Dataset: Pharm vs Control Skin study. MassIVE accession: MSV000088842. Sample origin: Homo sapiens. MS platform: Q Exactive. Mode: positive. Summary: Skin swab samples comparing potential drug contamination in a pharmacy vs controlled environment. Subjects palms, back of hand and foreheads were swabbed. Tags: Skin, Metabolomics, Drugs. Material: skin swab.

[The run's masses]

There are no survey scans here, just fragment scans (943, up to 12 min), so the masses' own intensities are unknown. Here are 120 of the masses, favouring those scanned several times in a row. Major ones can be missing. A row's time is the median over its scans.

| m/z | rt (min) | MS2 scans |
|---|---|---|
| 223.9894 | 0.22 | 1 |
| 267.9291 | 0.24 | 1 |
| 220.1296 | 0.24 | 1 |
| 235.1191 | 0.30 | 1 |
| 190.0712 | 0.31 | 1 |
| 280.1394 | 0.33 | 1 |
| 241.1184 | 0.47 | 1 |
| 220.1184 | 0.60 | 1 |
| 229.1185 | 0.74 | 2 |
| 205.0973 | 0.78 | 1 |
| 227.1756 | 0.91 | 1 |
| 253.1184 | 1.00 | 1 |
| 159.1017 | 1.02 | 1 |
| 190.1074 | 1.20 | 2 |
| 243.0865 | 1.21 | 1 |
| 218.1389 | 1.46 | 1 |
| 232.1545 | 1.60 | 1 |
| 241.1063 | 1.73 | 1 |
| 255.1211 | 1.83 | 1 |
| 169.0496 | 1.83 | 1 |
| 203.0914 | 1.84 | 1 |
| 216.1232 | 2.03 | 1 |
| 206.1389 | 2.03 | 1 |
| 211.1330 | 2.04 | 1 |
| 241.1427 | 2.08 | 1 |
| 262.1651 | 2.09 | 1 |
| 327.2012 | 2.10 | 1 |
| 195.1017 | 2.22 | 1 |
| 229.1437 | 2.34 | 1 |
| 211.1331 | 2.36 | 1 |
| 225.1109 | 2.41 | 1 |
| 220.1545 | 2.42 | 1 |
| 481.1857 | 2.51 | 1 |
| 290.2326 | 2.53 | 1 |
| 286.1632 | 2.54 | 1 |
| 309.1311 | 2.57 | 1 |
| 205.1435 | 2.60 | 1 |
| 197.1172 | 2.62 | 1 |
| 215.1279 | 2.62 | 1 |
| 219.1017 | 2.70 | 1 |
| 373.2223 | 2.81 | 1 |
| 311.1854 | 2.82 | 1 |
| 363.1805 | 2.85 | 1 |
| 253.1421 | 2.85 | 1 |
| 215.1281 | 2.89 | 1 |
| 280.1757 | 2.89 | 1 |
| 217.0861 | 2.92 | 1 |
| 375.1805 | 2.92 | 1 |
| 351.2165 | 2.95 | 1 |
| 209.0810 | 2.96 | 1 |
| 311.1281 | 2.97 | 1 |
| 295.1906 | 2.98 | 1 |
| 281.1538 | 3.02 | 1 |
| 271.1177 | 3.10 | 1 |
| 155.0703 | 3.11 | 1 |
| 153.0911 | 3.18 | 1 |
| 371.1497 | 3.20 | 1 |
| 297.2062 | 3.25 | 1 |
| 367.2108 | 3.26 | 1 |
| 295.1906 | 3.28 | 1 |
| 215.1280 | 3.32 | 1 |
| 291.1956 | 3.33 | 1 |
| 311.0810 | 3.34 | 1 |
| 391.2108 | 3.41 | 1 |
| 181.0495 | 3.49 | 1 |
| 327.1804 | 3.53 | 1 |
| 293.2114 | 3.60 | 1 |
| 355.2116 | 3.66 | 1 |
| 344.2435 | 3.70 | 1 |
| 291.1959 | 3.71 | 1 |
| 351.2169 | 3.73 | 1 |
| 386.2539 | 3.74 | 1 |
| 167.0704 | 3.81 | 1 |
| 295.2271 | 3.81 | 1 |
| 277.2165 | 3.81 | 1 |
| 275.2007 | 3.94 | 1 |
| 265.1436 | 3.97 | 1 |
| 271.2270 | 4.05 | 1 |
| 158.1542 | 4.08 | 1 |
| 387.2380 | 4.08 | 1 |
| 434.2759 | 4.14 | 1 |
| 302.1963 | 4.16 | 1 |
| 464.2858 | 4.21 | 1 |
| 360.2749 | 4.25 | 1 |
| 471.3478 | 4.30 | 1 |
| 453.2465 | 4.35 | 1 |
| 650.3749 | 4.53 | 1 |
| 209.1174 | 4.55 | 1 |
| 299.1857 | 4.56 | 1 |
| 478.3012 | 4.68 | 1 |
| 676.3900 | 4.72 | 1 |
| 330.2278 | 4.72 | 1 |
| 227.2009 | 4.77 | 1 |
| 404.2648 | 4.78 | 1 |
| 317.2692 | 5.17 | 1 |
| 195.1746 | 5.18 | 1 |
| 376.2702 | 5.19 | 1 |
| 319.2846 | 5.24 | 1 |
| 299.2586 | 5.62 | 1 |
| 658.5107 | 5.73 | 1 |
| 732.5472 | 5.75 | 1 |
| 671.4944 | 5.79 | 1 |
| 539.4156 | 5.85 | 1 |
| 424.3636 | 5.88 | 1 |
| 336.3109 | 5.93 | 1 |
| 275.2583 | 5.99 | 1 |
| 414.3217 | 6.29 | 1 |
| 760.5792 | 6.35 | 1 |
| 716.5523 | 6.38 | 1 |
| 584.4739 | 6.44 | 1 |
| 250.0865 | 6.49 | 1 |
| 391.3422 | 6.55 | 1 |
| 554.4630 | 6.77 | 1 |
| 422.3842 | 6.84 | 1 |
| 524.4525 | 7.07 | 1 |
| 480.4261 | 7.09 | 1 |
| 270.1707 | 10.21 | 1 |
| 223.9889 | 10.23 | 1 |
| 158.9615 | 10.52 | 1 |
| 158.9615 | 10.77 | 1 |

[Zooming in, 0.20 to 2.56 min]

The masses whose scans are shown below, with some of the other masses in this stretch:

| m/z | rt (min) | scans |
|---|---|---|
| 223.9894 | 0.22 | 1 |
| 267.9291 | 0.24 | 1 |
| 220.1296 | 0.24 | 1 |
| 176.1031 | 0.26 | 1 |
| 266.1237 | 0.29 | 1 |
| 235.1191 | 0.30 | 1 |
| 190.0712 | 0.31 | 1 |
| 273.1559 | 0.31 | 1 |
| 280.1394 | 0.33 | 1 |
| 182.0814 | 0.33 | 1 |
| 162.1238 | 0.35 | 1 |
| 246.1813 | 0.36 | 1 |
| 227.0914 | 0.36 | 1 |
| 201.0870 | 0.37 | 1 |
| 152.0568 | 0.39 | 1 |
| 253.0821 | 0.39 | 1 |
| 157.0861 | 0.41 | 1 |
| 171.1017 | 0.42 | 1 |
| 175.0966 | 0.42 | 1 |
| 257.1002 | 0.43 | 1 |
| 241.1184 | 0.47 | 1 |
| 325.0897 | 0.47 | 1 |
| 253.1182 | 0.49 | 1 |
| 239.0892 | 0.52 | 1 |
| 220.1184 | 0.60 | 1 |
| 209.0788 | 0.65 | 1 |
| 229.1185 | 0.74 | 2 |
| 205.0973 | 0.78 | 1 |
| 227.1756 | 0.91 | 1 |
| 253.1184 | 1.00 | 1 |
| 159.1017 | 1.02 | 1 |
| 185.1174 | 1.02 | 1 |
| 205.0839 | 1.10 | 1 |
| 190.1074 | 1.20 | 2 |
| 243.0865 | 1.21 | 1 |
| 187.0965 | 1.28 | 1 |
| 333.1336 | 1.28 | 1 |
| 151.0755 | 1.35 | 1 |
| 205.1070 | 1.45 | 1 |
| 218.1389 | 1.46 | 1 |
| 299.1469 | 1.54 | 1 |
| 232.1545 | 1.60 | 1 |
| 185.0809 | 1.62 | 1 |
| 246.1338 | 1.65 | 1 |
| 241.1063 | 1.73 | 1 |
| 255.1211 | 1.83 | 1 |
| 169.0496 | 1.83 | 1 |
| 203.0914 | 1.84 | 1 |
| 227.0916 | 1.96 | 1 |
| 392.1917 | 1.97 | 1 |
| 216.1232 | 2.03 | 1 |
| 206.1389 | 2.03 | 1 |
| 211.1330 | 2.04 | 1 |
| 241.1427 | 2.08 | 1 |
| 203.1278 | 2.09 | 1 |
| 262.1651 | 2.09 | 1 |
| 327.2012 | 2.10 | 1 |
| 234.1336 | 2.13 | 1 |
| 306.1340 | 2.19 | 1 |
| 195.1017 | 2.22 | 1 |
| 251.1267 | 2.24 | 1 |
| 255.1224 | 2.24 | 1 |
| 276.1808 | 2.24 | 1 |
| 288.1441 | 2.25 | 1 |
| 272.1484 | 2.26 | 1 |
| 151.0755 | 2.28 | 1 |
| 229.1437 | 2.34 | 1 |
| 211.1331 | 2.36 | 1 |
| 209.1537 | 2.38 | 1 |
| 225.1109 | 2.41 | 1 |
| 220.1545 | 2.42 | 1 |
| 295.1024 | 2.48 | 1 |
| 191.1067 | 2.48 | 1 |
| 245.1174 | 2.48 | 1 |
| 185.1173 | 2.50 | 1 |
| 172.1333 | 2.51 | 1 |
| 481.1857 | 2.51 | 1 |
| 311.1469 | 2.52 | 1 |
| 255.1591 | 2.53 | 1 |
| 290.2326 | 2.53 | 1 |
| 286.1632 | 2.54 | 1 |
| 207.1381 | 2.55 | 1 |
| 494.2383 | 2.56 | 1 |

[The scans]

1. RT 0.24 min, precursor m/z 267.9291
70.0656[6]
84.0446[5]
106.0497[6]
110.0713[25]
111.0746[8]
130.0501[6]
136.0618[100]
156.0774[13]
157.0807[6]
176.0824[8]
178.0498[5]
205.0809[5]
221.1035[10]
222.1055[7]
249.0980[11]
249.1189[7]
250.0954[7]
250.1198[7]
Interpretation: No annotation.

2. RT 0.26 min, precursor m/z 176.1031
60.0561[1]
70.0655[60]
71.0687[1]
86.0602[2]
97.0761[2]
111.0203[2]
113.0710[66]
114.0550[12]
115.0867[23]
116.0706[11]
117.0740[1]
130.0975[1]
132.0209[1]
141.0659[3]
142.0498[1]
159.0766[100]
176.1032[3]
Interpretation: [M+H]+, C6H13N3O3, NC(=O)NCCCC(N)C(=O)O, Citrulline [level 2]. Compound class: Organic acids and derivatives > Carboxylic acids and derivatives.
Peak formulas, by exact mass:
  176.1032: C6H14N3O3+ precursor
  159.0766: C6H11N2O3+ loss of NH3
  141.0659: C6H9N2O2+ loss of H2O + NH3
  130.0975: C5H12N3O+ loss of CH2O2
  116.0706: C5H10NO2+ (piece *CCCC(N)C(=O)O)
  115.0867: C5H11N2O+ loss of CH3NO2
  114.0550: C5H8NO2+ loss of CH6N2O
  113.0710: C5H9N2O+ loss of CH5NO2
  97.0761: C5H9N2+ loss of CH5NO3
  86.0602: C4H8NO+ loss of C2H6N2O2
  70.0655: C4H8N+ loss of C2H6N2O3

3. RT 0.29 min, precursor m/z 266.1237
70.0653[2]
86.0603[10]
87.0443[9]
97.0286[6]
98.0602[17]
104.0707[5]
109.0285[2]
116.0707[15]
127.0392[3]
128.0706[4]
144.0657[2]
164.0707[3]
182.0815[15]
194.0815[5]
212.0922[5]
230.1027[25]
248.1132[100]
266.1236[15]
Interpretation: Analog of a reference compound (O=CC(NCC(O)CO)C(O)C(O)C(O)CO); mass difference +12.0000, +C. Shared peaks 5, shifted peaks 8. So [M+H]+ of C10H19NO7. The link is tentative.
Peak formulas, by exact mass:
  266.1236: C10H20NO7+ precursor
  248.1132: C10H18NO6+ loss of H2O
  230.1027: C10H16NO5+ loss of 2 H2O
  212.0922: C10H14NO4+ loss of 3 H2O
  194.0815: C10H12NO3+
  182.0815: C9H12NO3+
  164.0707: C9H10NO2+
  144.0657: C6H10NO3+ loss of C4H10O4
  128.0706: C6H10NO2+ loss of C4H10O5
  127.0392: C6H7O3+
  116.0707: C5H10NO2+ loss of C5H10O5
  109.0285: C6H5O2+
  104.0707: C4H10NO2+ loss of C6H10O5
  98.0602: C5H8NO+ loss of C5H12O6
  97.0286: C5H5O2+
  86.0603: C4H8NO+ loss of C6H12O6

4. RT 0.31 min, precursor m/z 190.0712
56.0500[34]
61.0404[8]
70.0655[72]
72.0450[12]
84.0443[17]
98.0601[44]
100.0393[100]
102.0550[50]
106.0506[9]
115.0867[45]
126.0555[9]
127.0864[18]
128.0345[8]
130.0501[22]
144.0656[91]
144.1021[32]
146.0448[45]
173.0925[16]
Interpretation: Likely formula C7H11NO5 ([M+H]+, ion C7H12NO5+). Confidence 0.83. Likely class: Carboxylic acids and derivatives.
Peak formulas, by exact mass:
  146.0448: C5H8NO4+ loss of C2H4O
  144.0656: C6H10NO3+ loss of CH2O2
  130.0501: C5H8NO3+ loss of C2H4O2
  128.0345: C5H6NO3+ loss of C2H6O2
  126.0555: C6H8NO2+ loss of CH2O2 + H2O
  106.0506: C3H8NO3+ loss of C4H4O2
  102.0550: C4H8NO2+ loss of C3H4O3
  100.0393: C4H6NO2+ loss of C3H6O3
  98.0601: C5H8NO+ loss of C2H4O4
  84.0443: C4H6NO+ loss of C3H6O4
  72.0450: C3H6NO+ loss of C4H6O4
  70.0655: C4H8N+ loss of C3H4O5
  56.0500: C3H6N+ loss of C4H6O5
Candidates for C7H11NO5 [M+H]+, with the chance of each:
  0.10 2-(3-oxopropylamino)butanedioic acid, O=CCCNC(CC(=O)O)C(=O)O
  0.06 CC(=O)C(=O)NC(C(=O)O)C(C)O (in silico)
  0.84 not listed

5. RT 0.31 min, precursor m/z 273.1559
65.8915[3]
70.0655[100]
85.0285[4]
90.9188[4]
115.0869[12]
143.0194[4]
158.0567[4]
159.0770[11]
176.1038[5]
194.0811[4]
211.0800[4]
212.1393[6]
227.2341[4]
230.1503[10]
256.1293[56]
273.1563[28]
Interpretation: Likely formula C11H20N4O4 ([M+H]+, ion C11H21N4O4+). Confidence 1.00. Likely class: Carboxylic acids and derivatives.
Peak formulas, by exact mass:
  273.1563: C11H21N4O4+ precursor
  256.1293: C11H18N3O4+ loss of NH3
  230.1503: C10H20N3O3+ loss of HNCO
  212.1393: C10H18N3O2+ loss of CH3NO2
  194.0811: C10H12NO3+
  176.1038: C6H14N3O3+ loss of C5H7NO
  159.0770: C6H11N2O3+ loss of C5H10N2O
  115.0869: C5H11N2O+ loss of C6H10N2O3
  85.0285: C4H5O2+ loss of C7H16N4O2
  70.0655: C4H8N+
Candidates for C11H20N4O4 [M+H]+, with the chance of each:
  0.24 NC(=O)NCCCC(NC(=O)C1CCCN1)C(=O)O (in silico)
  0.76 not listed

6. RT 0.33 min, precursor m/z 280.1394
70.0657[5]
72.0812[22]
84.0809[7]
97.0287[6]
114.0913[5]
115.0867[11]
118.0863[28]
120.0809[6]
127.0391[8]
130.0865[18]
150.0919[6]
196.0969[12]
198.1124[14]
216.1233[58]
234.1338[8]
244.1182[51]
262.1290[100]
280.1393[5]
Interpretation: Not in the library, but it fragments like a known compound (CC(C)(C)C(N)C(=O)OCC(=O)C(O)C(O)C(O)CO) offset by -14.0157 = -CH2. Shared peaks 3, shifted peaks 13. Likely C11H21NO7, observed as [M+H]+. The formula is firmer than the structure.
Peak formulas, by exact mass:
  280.1393: C11H22NO7+ precursor
  262.1290: C11H20NO6+ loss of H2O
  244.1182: C11H18NO5+ loss of 2 H2O
  234.1338: C10H20NO5+ loss of CH2O2
  216.1233: C10H18NO4+ loss of CH2O2 + H2O
  198.1124: C10H16NO3+
  196.0969: C10H14NO3+
  150.0919: C9H12NO+
  130.0865: C6H12NO2+ loss of C5H10O5
  118.0863: C5H12NO2+ loss of C6H10O5
  114.0913: C6H12NO+ loss of C5H10O6
  97.0287: C5H5O2+
  84.0809: C5H10N+ loss of C6H12O7
  72.0812: C4H10N+
  70.0657: C4H8N+

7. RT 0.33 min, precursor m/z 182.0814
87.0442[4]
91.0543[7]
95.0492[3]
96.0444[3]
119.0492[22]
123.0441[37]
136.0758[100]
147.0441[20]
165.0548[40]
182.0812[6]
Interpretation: Level 2: Tyrosine | C9H11NO3 | [M+H]+ | NC(Cc1ccc(O)cc1)C(=O)O. Belongs to Organic acids and derivatives / Carboxylic acids and derivatives.
Peak formulas, by exact mass:
  182.0812: C9H12NO3+ precursor
  165.0548: C9H9O3+ loss of NH3
  147.0441: C9H7O2+ loss of H2O + NH3
  136.0758: C8H10NO+ loss of CH2O2
  123.0441: C7H7O2+ loss of C2H5NO
  119.0492: C8H7O+ loss of CH5NO2
  95.0492: C6H7O+ loss of C3H5NO2
  91.0543: C7H7+ loss of C2H5NO3

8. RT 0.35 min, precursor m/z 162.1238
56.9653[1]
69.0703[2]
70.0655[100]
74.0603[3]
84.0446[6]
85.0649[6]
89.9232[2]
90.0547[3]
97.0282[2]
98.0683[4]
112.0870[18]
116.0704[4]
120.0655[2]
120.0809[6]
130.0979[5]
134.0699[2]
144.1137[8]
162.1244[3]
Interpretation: Likely formula C6H15N3O2 ([M+H]+, ion C6H16N3O2+). Confidence 0.85.
Peak formulas, by exact mass:
  162.1244: C6H16N3O2+ precursor
  144.1137: C6H14N3O+ loss of H2O
  130.0979: C5H12N3O+ loss of CH4O
  116.0704: C5H10NO2+ loss of CH6N2
  112.0870: C5H10N3+
  85.0649: C5H9O+ loss of CH7N3O
  84.0446: C4H6NO+
  70.0655: C4H8N+ loss of C2H8N2O2

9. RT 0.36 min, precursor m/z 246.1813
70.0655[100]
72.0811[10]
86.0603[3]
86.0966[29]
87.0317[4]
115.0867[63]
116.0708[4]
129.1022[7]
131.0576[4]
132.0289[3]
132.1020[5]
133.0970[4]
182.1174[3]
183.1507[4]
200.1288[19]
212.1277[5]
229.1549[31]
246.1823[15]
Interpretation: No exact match. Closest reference: H-Lys-Leu-OH, CC(C)CC(NC(=O)C(N)CCCCN)C(=O)O ([M+H]+ 260.1969), shifted by -14.0157 (-CH2). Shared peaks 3, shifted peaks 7. Formula C11H23N3O3, [M+H]+. Suggests one CH2 fewer (demethylated form or lower homolog). The link is tentative.
Peak formulas, by exact mass:
  246.1823: C11H24N3O3+ precursor
  229.1549: C11H21N2O3+ loss of NH3
  133.0970: C5H13N2O2+ loss of C6H11NO
  132.1020: C6H14NO2+ loss of C5H10N2O
  129.1022: C6H13N2O+ loss of C5H11NO2
  116.0708: C5H10NO2+ loss of C6H14N2O
  115.0867: C5H11N2O+ loss of C6H13NO2
  86.0966: C5H12N+ loss of C6H12N2O3
  72.0811: C4H10N+ loss of C7H14N2O3
  70.0655: C4H8N+ loss of C7H16N2O3

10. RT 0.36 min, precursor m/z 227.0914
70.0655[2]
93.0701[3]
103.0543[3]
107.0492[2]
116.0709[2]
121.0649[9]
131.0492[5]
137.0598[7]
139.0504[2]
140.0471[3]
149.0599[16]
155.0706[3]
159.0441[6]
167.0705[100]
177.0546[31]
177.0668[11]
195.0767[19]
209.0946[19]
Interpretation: Likely formula C11H14O5 ([M+H]+, ion C11H15O5+). Confidence 0.94.
Peak formulas, by exact mass:
  177.0546: C10H9O3+
  167.0705: C9H11O3+ loss of C2H4O2
  159.0441: C10H7O2+
  149.0599: C9H9O2+ loss of C2H6O3
  137.0598: C8H9O2+ loss of C3H6O3
  131.0492: C9H7O+
  121.0649: C8H9O+ loss of C3H6O4

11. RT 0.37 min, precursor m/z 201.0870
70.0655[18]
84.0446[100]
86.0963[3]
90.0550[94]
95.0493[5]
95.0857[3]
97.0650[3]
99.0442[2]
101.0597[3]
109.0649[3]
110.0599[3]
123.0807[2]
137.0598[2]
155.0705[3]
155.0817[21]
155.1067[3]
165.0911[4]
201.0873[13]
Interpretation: Composition C8H13N2O4+; not identified further. Confidence 1.00. Likely class: Carboxylic acids and derivatives.
Peak formulas, by exact mass:
  201.0873: C8H13N2O4+ precursor
  155.0817: C7H11N2O2+ loss of CH2O2
  95.0493: C6H7O+ loss of C2H6N2O3
  90.0550: C3H8NO2+ loss of C5H5NO2
  84.0446: C4H6NO+ loss of C4H7NO3
  70.0655: C4H8N+ loss of C4H5NO4

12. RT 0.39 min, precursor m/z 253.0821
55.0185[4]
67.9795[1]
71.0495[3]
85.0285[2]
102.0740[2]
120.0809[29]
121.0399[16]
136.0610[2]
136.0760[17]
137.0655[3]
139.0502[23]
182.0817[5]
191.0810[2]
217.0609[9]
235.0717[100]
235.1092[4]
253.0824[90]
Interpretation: Likely formula C11H12N2O5 ([M+H]+, ion C11H13N2O5+). Confidence 0.96. Likely class: Pyridines and derivatives.
Peak formulas, by exact mass:
  253.0824: C11H13N2O5+ precursor
  235.0717: C11H11N2O4+ loss of H2O
  217.0609: C11H9N2O3+ loss of 2 H2O
  182.0817: C9H12NO3+ loss of C2HNO2
  139.0502: C6H7N2O2+ loss of C5H6O3
  136.0760: C8H10NO+ loss of C3H3NO4
  121.0399: C6H5N2O+ loss of C5H8O4
  120.0809: C8H10N+ loss of C3H3NO5
  55.0185: C3H3O+ loss of C8H10N2O4
Candidates for C11H12N2O5 [M+H]+, with the chance of each:
  0.15 O=C(O)CCCC(=O)Nc1ncccc1C(=O)O (in silico)
  0.85 not listed

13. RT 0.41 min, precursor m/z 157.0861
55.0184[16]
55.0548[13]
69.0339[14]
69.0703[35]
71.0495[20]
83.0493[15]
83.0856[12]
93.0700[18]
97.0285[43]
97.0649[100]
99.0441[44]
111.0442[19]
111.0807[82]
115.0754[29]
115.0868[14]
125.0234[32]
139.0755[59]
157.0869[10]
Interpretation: Composition C8H13O3+; not identified further. Confidence 1.00.
Peak formulas, by exact mass:
  157.0869: C8H13O3+ precursor
  139.0755: C8H11O2+ loss of H2O
  115.0754: C6H11O2+ loss of C2H2O
  111.0807: C7H11O+ loss of CH2O2
  111.0442: C6H7O2+ loss of C2H6O
  99.0441: C5H7O2+ loss of C3H6O
  97.0649: C6H9O+ loss of C2H4O2
  97.0285: C5H5O2+ loss of C3H8O
  93.0700: C7H9+ loss of CH2O2 + H2O
  83.0856: C6H11+ loss of C2H2O3
  83.0493: C5H7O+ loss of C3H6O2
  71.0495: C4H7O+ loss of C4H6O2
  69.0703: C5H9+ loss of C3H4O3
  69.0339: C4H5O+ loss of C4H8O2
  55.0548: C4H7+ loss of C4H6O3
  55.0184: C3H3O+ loss of C5H10O2

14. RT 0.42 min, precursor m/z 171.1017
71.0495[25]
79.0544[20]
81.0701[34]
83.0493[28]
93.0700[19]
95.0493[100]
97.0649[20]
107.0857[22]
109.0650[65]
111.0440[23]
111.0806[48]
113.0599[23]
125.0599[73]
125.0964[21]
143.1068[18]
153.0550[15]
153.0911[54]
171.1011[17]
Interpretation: Likely formula C9H14O3 ([M+H]+, ion C9H15O3+). Confidence 0.85.
Peak formulas, by exact mass:
  171.1011: C9H15O3+ precursor
  153.0911: C9H13O2+ loss of H2O
  143.1068: C8H15O2+ loss of CO
  125.0964: C8H13O+ loss of CH2O2
  125.0599: C7H9O2+ loss of C2H6O
  113.0599: C6H9O2+ loss of C3H6O
  111.0806: C7H11O+ loss of C2H4O2
  111.0440: C6H7O2+ loss of C3H8O
  109.0650: C7H9O+ loss of C2H6O2
  107.0857: C8H11+ loss of CH2O2 + H2O
  97.0649: C6H9O+ loss of C3H6O2
  95.0493: C6H7O+ loss of C3H8O2
  93.0700: C7H9+ loss of C2H6O3
  83.0493: C5H7O+ loss of C4H8O2
  81.0701: C6H9+ loss of C3H6O3
  79.0544: C6H7+ loss of C3H8O3
  71.0495: C4H7O+ loss of C5H8O2

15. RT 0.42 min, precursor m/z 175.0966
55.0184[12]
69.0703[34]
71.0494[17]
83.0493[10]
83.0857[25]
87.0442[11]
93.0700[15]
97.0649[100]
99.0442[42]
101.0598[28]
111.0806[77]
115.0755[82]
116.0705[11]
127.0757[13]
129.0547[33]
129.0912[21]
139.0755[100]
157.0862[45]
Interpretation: Likely formula C8H14O4 ([M+H]+, ion C8H15O4+). Confidence 0.93.
Peak formulas, by exact mass:
  157.0862: C8H13O3+ loss of H2O
  139.0755: C8H11O2+ loss of 2 H2O
  129.0912: C7H13O2+ loss of CH2O2
  129.0547: C6H9O3+ loss of C2H6O
  127.0757: C7H11O2+ loss of CH4O2
  115.0755: C6H11O2+ loss of C2H4O2
  111.0806: C7H11O+ loss of CH2O2 + H2O
  101.0598: C5H9O2+ loss of C3H6O2
  99.0442: C5H7O2+ loss of C3H8O2
  97.0649: C6H9O+ loss of C2H6O3
  93.0700: C7H9+
  87.0442: C4H7O2+ loss of C4H8O2
  83.0857: C6H11+ loss of C2H4O4
  83.0493: C5H7O+ loss of C3H8O3
  71.0494: C4H7O+ loss of C4H8O3
  69.0703: C5H9+ loss of C3H6O4
  55.0184: C3H3O+ loss of C5H12O3

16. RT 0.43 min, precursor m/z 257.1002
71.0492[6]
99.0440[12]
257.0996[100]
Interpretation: Composition C10H18NaO6+; not identified further. Another ion of the same compound would help confirm this. Confidence 0.91.
Peak formulas, by exact mass:
  257.0996: C10H18NaO6+ precursor
  99.0440: C5H7O2+ loss of C5H11NaO4
  71.0492: C4H7O+ loss of C6H11NaO5

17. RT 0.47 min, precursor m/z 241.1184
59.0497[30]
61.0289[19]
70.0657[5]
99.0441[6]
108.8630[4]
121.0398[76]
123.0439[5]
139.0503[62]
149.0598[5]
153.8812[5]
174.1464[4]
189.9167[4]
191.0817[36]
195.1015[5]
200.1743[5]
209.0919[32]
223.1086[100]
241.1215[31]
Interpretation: Likely formula C11H16N2O4 ([M+H]+, ion C11H17N2O4+). Confidence 0.97. Likely class: Pyridines and derivatives.
Peak formulas, by exact mass:
  223.1086: C11H15N2O3+ loss of H2O
  209.0919: C10H13N2O3+ loss of CH4O
  191.0817: C10H11N2O2+
  149.0598: C9H9O2+ loss of C2H8N2O2
  139.0503: C6H7N2O2+ loss of C5H10O2
  121.0398: C6H5N2O+ loss of C5H12O3
  99.0441: C5H7O2+ loss of C6H10N2O2
  70.0657: C4H8N+ loss of C7H9NO4
  61.0289: C2H5O2+ loss of C9H12N2O2
  59.0497: C3H7O+ loss of C8H10N2O3

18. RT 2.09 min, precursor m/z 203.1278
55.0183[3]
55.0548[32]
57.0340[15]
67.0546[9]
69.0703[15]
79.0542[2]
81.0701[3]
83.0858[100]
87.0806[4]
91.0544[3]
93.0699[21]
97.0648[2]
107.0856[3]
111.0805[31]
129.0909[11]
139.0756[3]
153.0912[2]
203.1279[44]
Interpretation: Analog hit: 2-[(2R,5S)-5-[(2S)-2-hydroxybutyl]oxolan-2-yl]propanoic acid | CCC(O)CC1CCC(C(C)C(=O)O)O1 | [M+H]+ | delta -14.0157 | -CH2. (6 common, 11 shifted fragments) Ion C10H19O4+, neutral C10H18O4. The formula is firmer than the structure.
Peak formulas, by exact mass:
  203.1279: C10H19O4+ precursor
  129.0909: C7H13O2+ loss of C3H6O2
  111.0805: C7H11O+ loss of C3H8O3
  107.0856: C8H11+
  97.0648: C6H9O+ loss of C4H10O3
  93.0699: C7H9+
  91.0544: C7H7+
  83.0858: C6H11+ loss of C4H8O4
  81.0701: C6H9+ loss of C4H10O4
  79.0542: C6H7+
  69.0703: C5H9+ loss of C5H10O4
  67.0546: C5H7+ loss of C5H12O4
  57.0340: C3H5O+ loss of C7H14O3
  55.0548: C4H7+ loss of C6H12O4
  55.0183: C3H3O+ loss of C7H16O3

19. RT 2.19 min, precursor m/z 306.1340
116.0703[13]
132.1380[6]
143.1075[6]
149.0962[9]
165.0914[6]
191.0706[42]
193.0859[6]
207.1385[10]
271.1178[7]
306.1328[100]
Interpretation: Best ion formula, uncertain: C16H20NO5+. Confidence 0.51.
Peak formulas, by exact mass:
  306.1328: C16H20NO5+ precursor
  207.1385: C13H19O2+ loss of C3HNO3
  193.0859: C11H13O3+ loss of C5H7NO2
  191.0706: C11H11O3+ loss of C5H9NO2
  165.0914: C10H13O2+ loss of C6H7NO3
  149.0962: C10H13O+ loss of C6H7NO4
  143.1075: C8H15O2+ loss of C8H5NO3
  116.0703: C5H10NO2+ loss of C11H10O3
Candidates for C16H19NO5 [M+H]+, with the chance of each:
  0.20 nesocodin (oxo-form), COC1=CC(=CC=CN2CCCC2C(=O)O)C=C(OC)C1=O
  0.80 not listed

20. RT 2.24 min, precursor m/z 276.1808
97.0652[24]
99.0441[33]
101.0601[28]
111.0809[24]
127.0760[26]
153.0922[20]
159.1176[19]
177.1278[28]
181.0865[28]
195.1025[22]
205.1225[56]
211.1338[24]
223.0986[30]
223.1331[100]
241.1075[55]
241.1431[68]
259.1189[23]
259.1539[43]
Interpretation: Likely formula C13H22O5 ([M+NH4]+, ion C13H26NO5+). Confidence 0.98.
Peak formulas, by exact mass:
  259.1539: C13H23O5+ loss of NH3
  241.1431: C13H21O4+ loss of H2O + NH3
  223.1331: C13H19O3+ loss of 2 H2O + NH3
  211.1338: C12H19O3+
  205.1225: C13H17O2+
  195.1025: C11H15O3+
  181.0865: C10H13O3+
  177.1278: C12H17O+
  159.1176: C12H15+
  127.0760: C7H11O2+ loss of C6H15NO3
  111.0809: C7H11O+ loss of C6H15NO4
  101.0601: C5H9O2+ loss of C8H17NO3
  99.0441: C5H7O2+ loss of C8H19NO3
  97.0652: C6H9O+ loss of C7H17NO4

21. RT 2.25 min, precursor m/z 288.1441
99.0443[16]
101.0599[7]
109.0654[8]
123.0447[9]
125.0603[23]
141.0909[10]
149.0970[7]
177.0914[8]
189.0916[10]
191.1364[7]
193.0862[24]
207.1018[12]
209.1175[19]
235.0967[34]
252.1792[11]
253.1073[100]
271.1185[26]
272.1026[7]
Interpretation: Likely formula C13H18O6 ([M+NH4]+, ion C13H22NO6+). Confidence 0.96.
Peak formulas, by exact mass:
  271.1185: C13H19O6+ loss of NH3
  253.1073: C13H17O5+ loss of H2O + NH3
  235.0967: C13H15O4+ loss of 2 H2O + NH3
  209.1175: C12H17O3+ loss of CH5NO3
  207.1018: C12H15O3+
  193.0862: C11H13O3+
  189.0916: C12H13O2+
  177.0914: C11H13O2+
  149.0970: C10H13O+ loss of C3H9NO5
  141.0909: C8H13O2+ loss of C5H9NO4
  125.0603: C7H9O2+ loss of C6H13NO4
  123.0447: C7H7O2+ loss of C6H15NO4
  109.0654: C7H9O+ loss of C6H13NO5
  101.0599: C5H9O2+ loss of C8H13NO4
  99.0443: C5H7O2+ loss of C8H15NO4
Candidates for C13H18O6 [M+NH4]+, with the chance of each:
  0.15 3,6,9,12-tetraoxotridecanoic acid, CC(=O)CCC(=O)CCC(=O)CCC(=O)CC(=O)O
  0.03 CC(=O)C1(C)CC2(CC(C)(C(C)O)OC2=O)C(=O)O1 (in silico)
  0.82 not listed

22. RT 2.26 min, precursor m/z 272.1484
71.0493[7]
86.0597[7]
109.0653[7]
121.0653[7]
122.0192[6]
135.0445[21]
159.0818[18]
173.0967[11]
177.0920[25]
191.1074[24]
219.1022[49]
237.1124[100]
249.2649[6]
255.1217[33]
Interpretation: Likely formula C13H18O5 ([M+NH4]+, ion C13H22NO5+). Confidence 0.96.
Peak formulas, by exact mass:
  237.1124: C13H17O4+ loss of H2O + NH3
  219.1022: C13H15O3+ loss of 2 H2O + NH3
  191.1074: C12H15O2+
  177.0920: C11H13O2+
  173.0967: C12H13O+
  135.0445: C8H7O2+
  121.0653: C8H9O+ loss of C5H13NO4
  109.0653: C7H9O+ loss of C6H13NO4
  71.0493: C4H7O+

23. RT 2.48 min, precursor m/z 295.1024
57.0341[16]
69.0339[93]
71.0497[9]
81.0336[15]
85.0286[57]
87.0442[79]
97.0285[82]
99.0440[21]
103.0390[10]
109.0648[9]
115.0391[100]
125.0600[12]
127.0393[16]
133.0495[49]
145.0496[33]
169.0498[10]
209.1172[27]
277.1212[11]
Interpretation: Composition C11H19O9+; not identified further. Confidence 1.00.
Peak formulas, by exact mass:
  169.0498: C8H9O4+
  145.0496: C6H9O4+ loss of C5H10O5
  133.0495: C5H9O4+ loss of C6H10O5
  127.0393: C6H7O3+ loss of C5H12O6
  125.0600: C7H9O2+ loss of C4H10O7
  115.0391: C5H7O3+ loss of C6H12O6
  109.0648: C7H9O+ loss of C4H10O8
  103.0390: C4H7O3+ loss of C7H12O6
  99.0440: C5H7O2+ loss of C6H12O7
  97.0285: C5H5O2+ loss of C6H14O7
  87.0442: C4H7O2+
  85.0286: C4H5O2+
  81.0336: C5H5O+
  71.0497: C4H7O+
  69.0339: C4H5O+
  57.0341: C3H5O+

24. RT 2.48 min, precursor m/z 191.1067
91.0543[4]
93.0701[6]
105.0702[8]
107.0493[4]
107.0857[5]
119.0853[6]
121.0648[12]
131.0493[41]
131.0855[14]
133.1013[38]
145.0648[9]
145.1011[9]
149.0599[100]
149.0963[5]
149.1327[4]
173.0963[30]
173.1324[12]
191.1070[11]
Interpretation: Composition C12H15O2+; not identified further. Confidence 1.00.
Peak formulas, by exact mass:
  191.1070: C12H15O2+ precursor
  173.0963: C12H13O+ loss of H2O
  149.0963: C10H13O+ loss of C2H2O
  149.0599: C9H9O2+ loss of C3H6
  145.1011: C11H13+ loss of CH2O2
  145.0648: C10H9O+ loss of C2H6O
  133.1013: C10H13+ loss of C2H2O2
  131.0855: C10H11+ loss of C2H4O2
  131.0493: C9H7O+ loss of C3H8O
  121.0648: C8H9O+ loss of C4H6O
  119.0853: C9H11+ loss of C3H4O2
  107.0857: C8H11+ loss of C4H4O2
  105.0702: C8H9+ loss of C4H6O2
  93.0701: C7H9+ loss of C5H6O2
  91.0543: C7H7+ loss of C5H8O2

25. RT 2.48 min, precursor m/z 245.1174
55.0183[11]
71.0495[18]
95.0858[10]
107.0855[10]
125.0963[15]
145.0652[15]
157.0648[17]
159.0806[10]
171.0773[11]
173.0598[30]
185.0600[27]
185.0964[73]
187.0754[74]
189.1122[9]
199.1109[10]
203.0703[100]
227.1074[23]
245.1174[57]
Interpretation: Composition C15H17O3+; not identified further. Confidence 0.99.
Peak formulas, by exact mass:
  245.1174: C15H17O3+ precursor
  227.1074: C15H15O2+ loss of H2O
  203.0703: C12H11O3+ loss of C3H6
  187.0754: C12H11O2+ loss of C3H6O
  185.0964: C13H13O+ loss of C2H4O2
  185.0600: C12H9O2+ loss of C3H8O
  173.0598: C11H9O2+ loss of C4H8O
  159.0806: C11H11O+ loss of C4H6O2
  157.0648: C11H9O+ loss of C4H8O2
  145.0652: C10H9O+ loss of C5H8O2
  125.0963: C8H13O+ loss of C7H4O2
  107.0855: C8H11+ loss of C7H6O3
  95.0858: C7H11+ loss of C8H6O3
  71.0495: C4H7O+ loss of C11H10O2
  55.0183: C3H3O+ loss of C12H14O2

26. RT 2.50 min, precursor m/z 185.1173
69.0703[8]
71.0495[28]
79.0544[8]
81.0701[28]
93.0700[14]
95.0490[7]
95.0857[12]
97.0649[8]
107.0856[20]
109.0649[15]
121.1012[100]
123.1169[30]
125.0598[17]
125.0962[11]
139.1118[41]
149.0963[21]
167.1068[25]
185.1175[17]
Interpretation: Composition C10H17O3+; not identified further. Confidence 1.00.
Peak formulas, by exact mass:
  185.1175: C10H17O3+ precursor
  167.1068: C10H15O2+ loss of H2O
  149.0963: C10H13O+ loss of 2 H2O
  139.1118: C9H15O+ loss of CH2O2
  125.0962: C8H13O+ loss of C2H4O2
  125.0598: C7H9O2+ loss of C3H8O
  123.1169: C9H15+ loss of CH2O3
  121.1012: C9H13+ loss of CH2O2 + H2O
  109.0649: C7H9O+ loss of C3H8O2
  107.0856: C8H11+ loss of C2H6O3
  97.0649: C6H9O+ loss of C4H8O2
  95.0857: C7H11+ loss of C3H6O3
  95.0490: C6H7O+ loss of C4H10O2
  93.0700: C7H9+ loss of C3H8O3
  81.0701: C6H9+ loss of C4H8O3
  79.0544: C6H7+ loss of C4H10O3
  71.0495: C4H7O+ loss of C6H10O2
  69.0703: C5H9+ loss of C5H8O3

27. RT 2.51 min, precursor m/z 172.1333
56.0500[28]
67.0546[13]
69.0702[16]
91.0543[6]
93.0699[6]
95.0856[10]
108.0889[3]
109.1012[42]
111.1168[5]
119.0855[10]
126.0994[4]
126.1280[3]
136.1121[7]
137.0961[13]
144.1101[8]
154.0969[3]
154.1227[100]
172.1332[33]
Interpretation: Composition C9H18NO2+; not identified further. Confidence 1.00.
Peak formulas, by exact mass:
  172.1332: C9H18NO2+ precursor
  154.1227: C9H16NO+ loss of H2O
  137.0961: C9H13O+ loss of H2O + NH3
  136.1121: C9H14N+ loss of 2 H2O
  119.0855: C9H11+ loss of 2 H2O + NH3
  111.1168: C8H15+ loss of CH3NO2
  109.1012: C8H13+ loss of CH5NO2
  95.0856: C7H11+ loss of C2H7NO2
  93.0699: C7H9+
  91.0543: C7H7+
  69.0702: C5H9+ loss of C4H9NO2
  67.0546: C5H7+ loss of C4H11NO2
  56.0500: C3H6N+ loss of C6H12O2

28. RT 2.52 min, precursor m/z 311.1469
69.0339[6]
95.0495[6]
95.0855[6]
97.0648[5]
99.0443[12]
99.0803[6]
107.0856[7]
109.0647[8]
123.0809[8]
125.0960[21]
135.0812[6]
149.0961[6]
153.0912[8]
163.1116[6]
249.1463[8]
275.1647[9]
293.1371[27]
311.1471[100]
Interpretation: Likely formula C14H24O6 ([M+Na]+, ion C14H24NaO6+). Confidence 0.90.
Peak formulas, by exact mass:
  311.1471: C14H24NaO6+ precursor
  293.1371: C14H22NaO5+ loss of H2O
  249.1463: C13H22NaO3+ loss of CH2O3
  163.1116: C11H15O+
  153.0912: C9H13O2+ loss of C5H11NaO4
  149.0961: C10H13O+
  135.0812: C9H11O+
  125.0960: C8H13O+ loss of C6H11NaO5
  109.0647: C7H9O+
  107.0856: C8H11+
  99.0803: C6H11O+
  99.0443: C5H7O2+
  97.0648: C6H9O+
  95.0855: C7H11+
  95.0495: C6H7O+
  69.0339: C4H5O+

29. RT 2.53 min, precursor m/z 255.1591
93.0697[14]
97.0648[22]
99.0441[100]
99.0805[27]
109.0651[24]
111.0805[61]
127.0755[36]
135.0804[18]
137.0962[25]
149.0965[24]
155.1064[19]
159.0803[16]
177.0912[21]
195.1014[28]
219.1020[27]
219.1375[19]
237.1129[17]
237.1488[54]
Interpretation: Composition C14H23O4+; not identified further. Confidence 0.91.
Peak formulas, by exact mass:
  237.1488: C14H21O3+ loss of H2O
  219.1375: C14H19O2+ loss of 2 H2O
  195.1014: C11H15O3+ loss of C3H8O
  177.0912: C11H13O2+
  159.0803: C11H11O+
  155.1064: C9H15O2+ loss of C5H8O2
  149.0965: C10H13O+ loss of C4H10O3
  137.0962: C9H13O+ loss of C5H10O3
  135.0804: C9H11O+ loss of C5H12O3
  127.0755: C7H11O2+ loss of C7H12O2
  111.0805: C7H11O+ loss of C7H12O3
  109.0651: C7H9O+ loss of C7H14O3
  99.0805: C6H11O+ loss of C8H12O3
  99.0441: C5H7O2+ loss of C9H16O2
  97.0648: C6H9O+ loss of C8H14O3
  93.0697: C7H9+ loss of C7H14O4

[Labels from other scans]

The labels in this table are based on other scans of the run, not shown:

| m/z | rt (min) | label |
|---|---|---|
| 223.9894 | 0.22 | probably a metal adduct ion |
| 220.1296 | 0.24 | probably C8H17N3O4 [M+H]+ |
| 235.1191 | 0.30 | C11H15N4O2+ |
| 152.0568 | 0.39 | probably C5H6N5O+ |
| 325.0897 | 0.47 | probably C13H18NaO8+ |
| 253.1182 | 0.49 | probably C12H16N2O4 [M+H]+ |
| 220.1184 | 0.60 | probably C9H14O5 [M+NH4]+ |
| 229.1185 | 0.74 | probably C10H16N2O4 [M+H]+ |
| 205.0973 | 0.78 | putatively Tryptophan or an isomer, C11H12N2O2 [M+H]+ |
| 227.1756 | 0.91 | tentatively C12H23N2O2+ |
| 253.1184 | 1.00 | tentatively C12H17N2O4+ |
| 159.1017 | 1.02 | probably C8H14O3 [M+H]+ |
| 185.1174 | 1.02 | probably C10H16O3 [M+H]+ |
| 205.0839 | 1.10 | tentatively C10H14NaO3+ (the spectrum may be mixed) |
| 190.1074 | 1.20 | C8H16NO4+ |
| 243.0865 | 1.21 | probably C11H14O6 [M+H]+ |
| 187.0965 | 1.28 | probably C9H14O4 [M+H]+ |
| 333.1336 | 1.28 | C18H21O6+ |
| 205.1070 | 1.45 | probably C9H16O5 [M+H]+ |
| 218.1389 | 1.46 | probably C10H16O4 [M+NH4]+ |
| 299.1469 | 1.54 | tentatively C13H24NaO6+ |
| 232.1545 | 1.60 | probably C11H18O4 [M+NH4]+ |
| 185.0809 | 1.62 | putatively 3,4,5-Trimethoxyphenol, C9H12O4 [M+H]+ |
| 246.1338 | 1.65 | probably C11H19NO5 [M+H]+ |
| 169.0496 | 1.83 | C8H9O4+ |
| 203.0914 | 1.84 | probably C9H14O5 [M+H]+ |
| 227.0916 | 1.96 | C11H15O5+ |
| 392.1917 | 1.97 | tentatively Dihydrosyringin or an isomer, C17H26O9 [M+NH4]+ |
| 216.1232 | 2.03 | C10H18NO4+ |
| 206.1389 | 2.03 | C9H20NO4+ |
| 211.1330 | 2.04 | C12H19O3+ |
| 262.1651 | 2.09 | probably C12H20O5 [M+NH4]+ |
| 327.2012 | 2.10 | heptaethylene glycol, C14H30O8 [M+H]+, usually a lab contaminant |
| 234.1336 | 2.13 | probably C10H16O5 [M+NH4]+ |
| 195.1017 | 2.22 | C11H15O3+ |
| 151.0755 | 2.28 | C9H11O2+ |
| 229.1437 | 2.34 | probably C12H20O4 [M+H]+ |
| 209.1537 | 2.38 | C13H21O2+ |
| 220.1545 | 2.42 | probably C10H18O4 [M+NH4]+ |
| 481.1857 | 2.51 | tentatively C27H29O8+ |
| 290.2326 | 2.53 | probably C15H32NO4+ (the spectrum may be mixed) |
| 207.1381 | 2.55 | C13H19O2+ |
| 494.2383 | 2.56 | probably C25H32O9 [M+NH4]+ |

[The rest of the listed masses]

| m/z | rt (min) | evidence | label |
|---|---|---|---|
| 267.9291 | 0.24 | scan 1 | not assigned |
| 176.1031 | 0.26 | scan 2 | putatively Citrulline, C6H13N3O3 [M+H]+ |
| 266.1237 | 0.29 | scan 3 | probably C10H19NO7 [M+H]+ |
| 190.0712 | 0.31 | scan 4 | probably C7H11NO5 [M+H]+ |
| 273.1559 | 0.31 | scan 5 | probably C11H20N4O4 [M+H]+ |
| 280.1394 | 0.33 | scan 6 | probably C11H21NO7 [M+H]+ |
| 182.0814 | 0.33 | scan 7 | putatively Tyrosine, C9H11NO3 [M+H]+ |
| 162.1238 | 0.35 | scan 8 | probably C6H15N3O2 [M+H]+ |
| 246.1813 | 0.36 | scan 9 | probably C11H23N3O3 [M+H]+ |
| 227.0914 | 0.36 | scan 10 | probably C11H14O5 [M+H]+ |
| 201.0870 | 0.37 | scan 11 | C8H13N2O4+ |
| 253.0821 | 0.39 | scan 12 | probably C11H12N2O5 [M+H]+ |
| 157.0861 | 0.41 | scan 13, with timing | probably [M+H-H2O]+ of the molecule that gives 175.0966 (C8H14O4) |
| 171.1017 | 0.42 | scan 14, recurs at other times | probably C9H14O3 [M+H]+ (perhaps background, or a peak's tail) |
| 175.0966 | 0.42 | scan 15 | probably C8H14O4 [M+H]+ |
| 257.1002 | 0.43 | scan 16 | probably C10H18NaO6+ |
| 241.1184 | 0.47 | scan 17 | probably C11H16N2O4 [M+H]+ |
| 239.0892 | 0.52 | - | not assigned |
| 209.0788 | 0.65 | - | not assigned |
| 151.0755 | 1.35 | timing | probably [M+H-2H2O]+ of the molecule that gives 187.0965 (C9H14O4) |
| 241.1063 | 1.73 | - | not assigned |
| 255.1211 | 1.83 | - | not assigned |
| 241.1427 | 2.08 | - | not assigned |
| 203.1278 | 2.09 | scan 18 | probably C10H18O4 [M+H]+ |
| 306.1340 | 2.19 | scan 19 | tentatively C16H20NO5+ |
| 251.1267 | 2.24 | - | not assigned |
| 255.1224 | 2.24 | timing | probably [M+H]+ of the molecule that gives 272.1484 (C13H18O5) |
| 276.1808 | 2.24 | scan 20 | probably C13H22O5 [M+NH4]+ |
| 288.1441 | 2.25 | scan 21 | probably C13H18O6 [M+NH4]+ |
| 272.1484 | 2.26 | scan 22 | probably C13H18O5 [M+NH4]+ |
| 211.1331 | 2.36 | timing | probably [M+H-H2O]+ of the molecule that gives 229.1437 (C12H20O4) |
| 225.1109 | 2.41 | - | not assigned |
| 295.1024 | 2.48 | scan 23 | C11H19O9+ |
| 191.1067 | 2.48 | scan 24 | C12H15O2+ |
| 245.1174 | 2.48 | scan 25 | C15H17O3+ |
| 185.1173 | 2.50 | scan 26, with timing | probably [M+H-H2O]+ of the molecule that gives 220.1545 (C10H18O4) |
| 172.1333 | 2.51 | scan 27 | C9H18NO2+ |
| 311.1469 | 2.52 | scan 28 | probably C14H24O6 [M+Na]+ |
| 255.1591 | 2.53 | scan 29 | C14H23O4+ |
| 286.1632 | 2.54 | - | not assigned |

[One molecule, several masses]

- At 0.42 min, 2 masses probably come from one molecule, C8H14O4: 175.0966 [M+H]+ and 157.0861 [M+H-H2O]+.
- At 1.28 min, 2 masses probably come from one molecule, C9H14O4: 187.0965 [M+H]+ and 151.0755 [M+H-2H2O]+.
- At 2.26 min, 2 masses probably come from one molecule, C13H18O5: 272.1484 [M+NH4]+ and 255.1224 [M+H]+.
- At 2.34 min, 2 masses probably come from one molecule, C12H20O4: 229.1437 [M+H]+ and 211.1331 [M+H-H2O]+.
- At 2.42 min, 2 masses probably come from one molecule, C10H18O4: 220.1545 [M+NH4]+ and 185.1173 [M+H-H2O]+.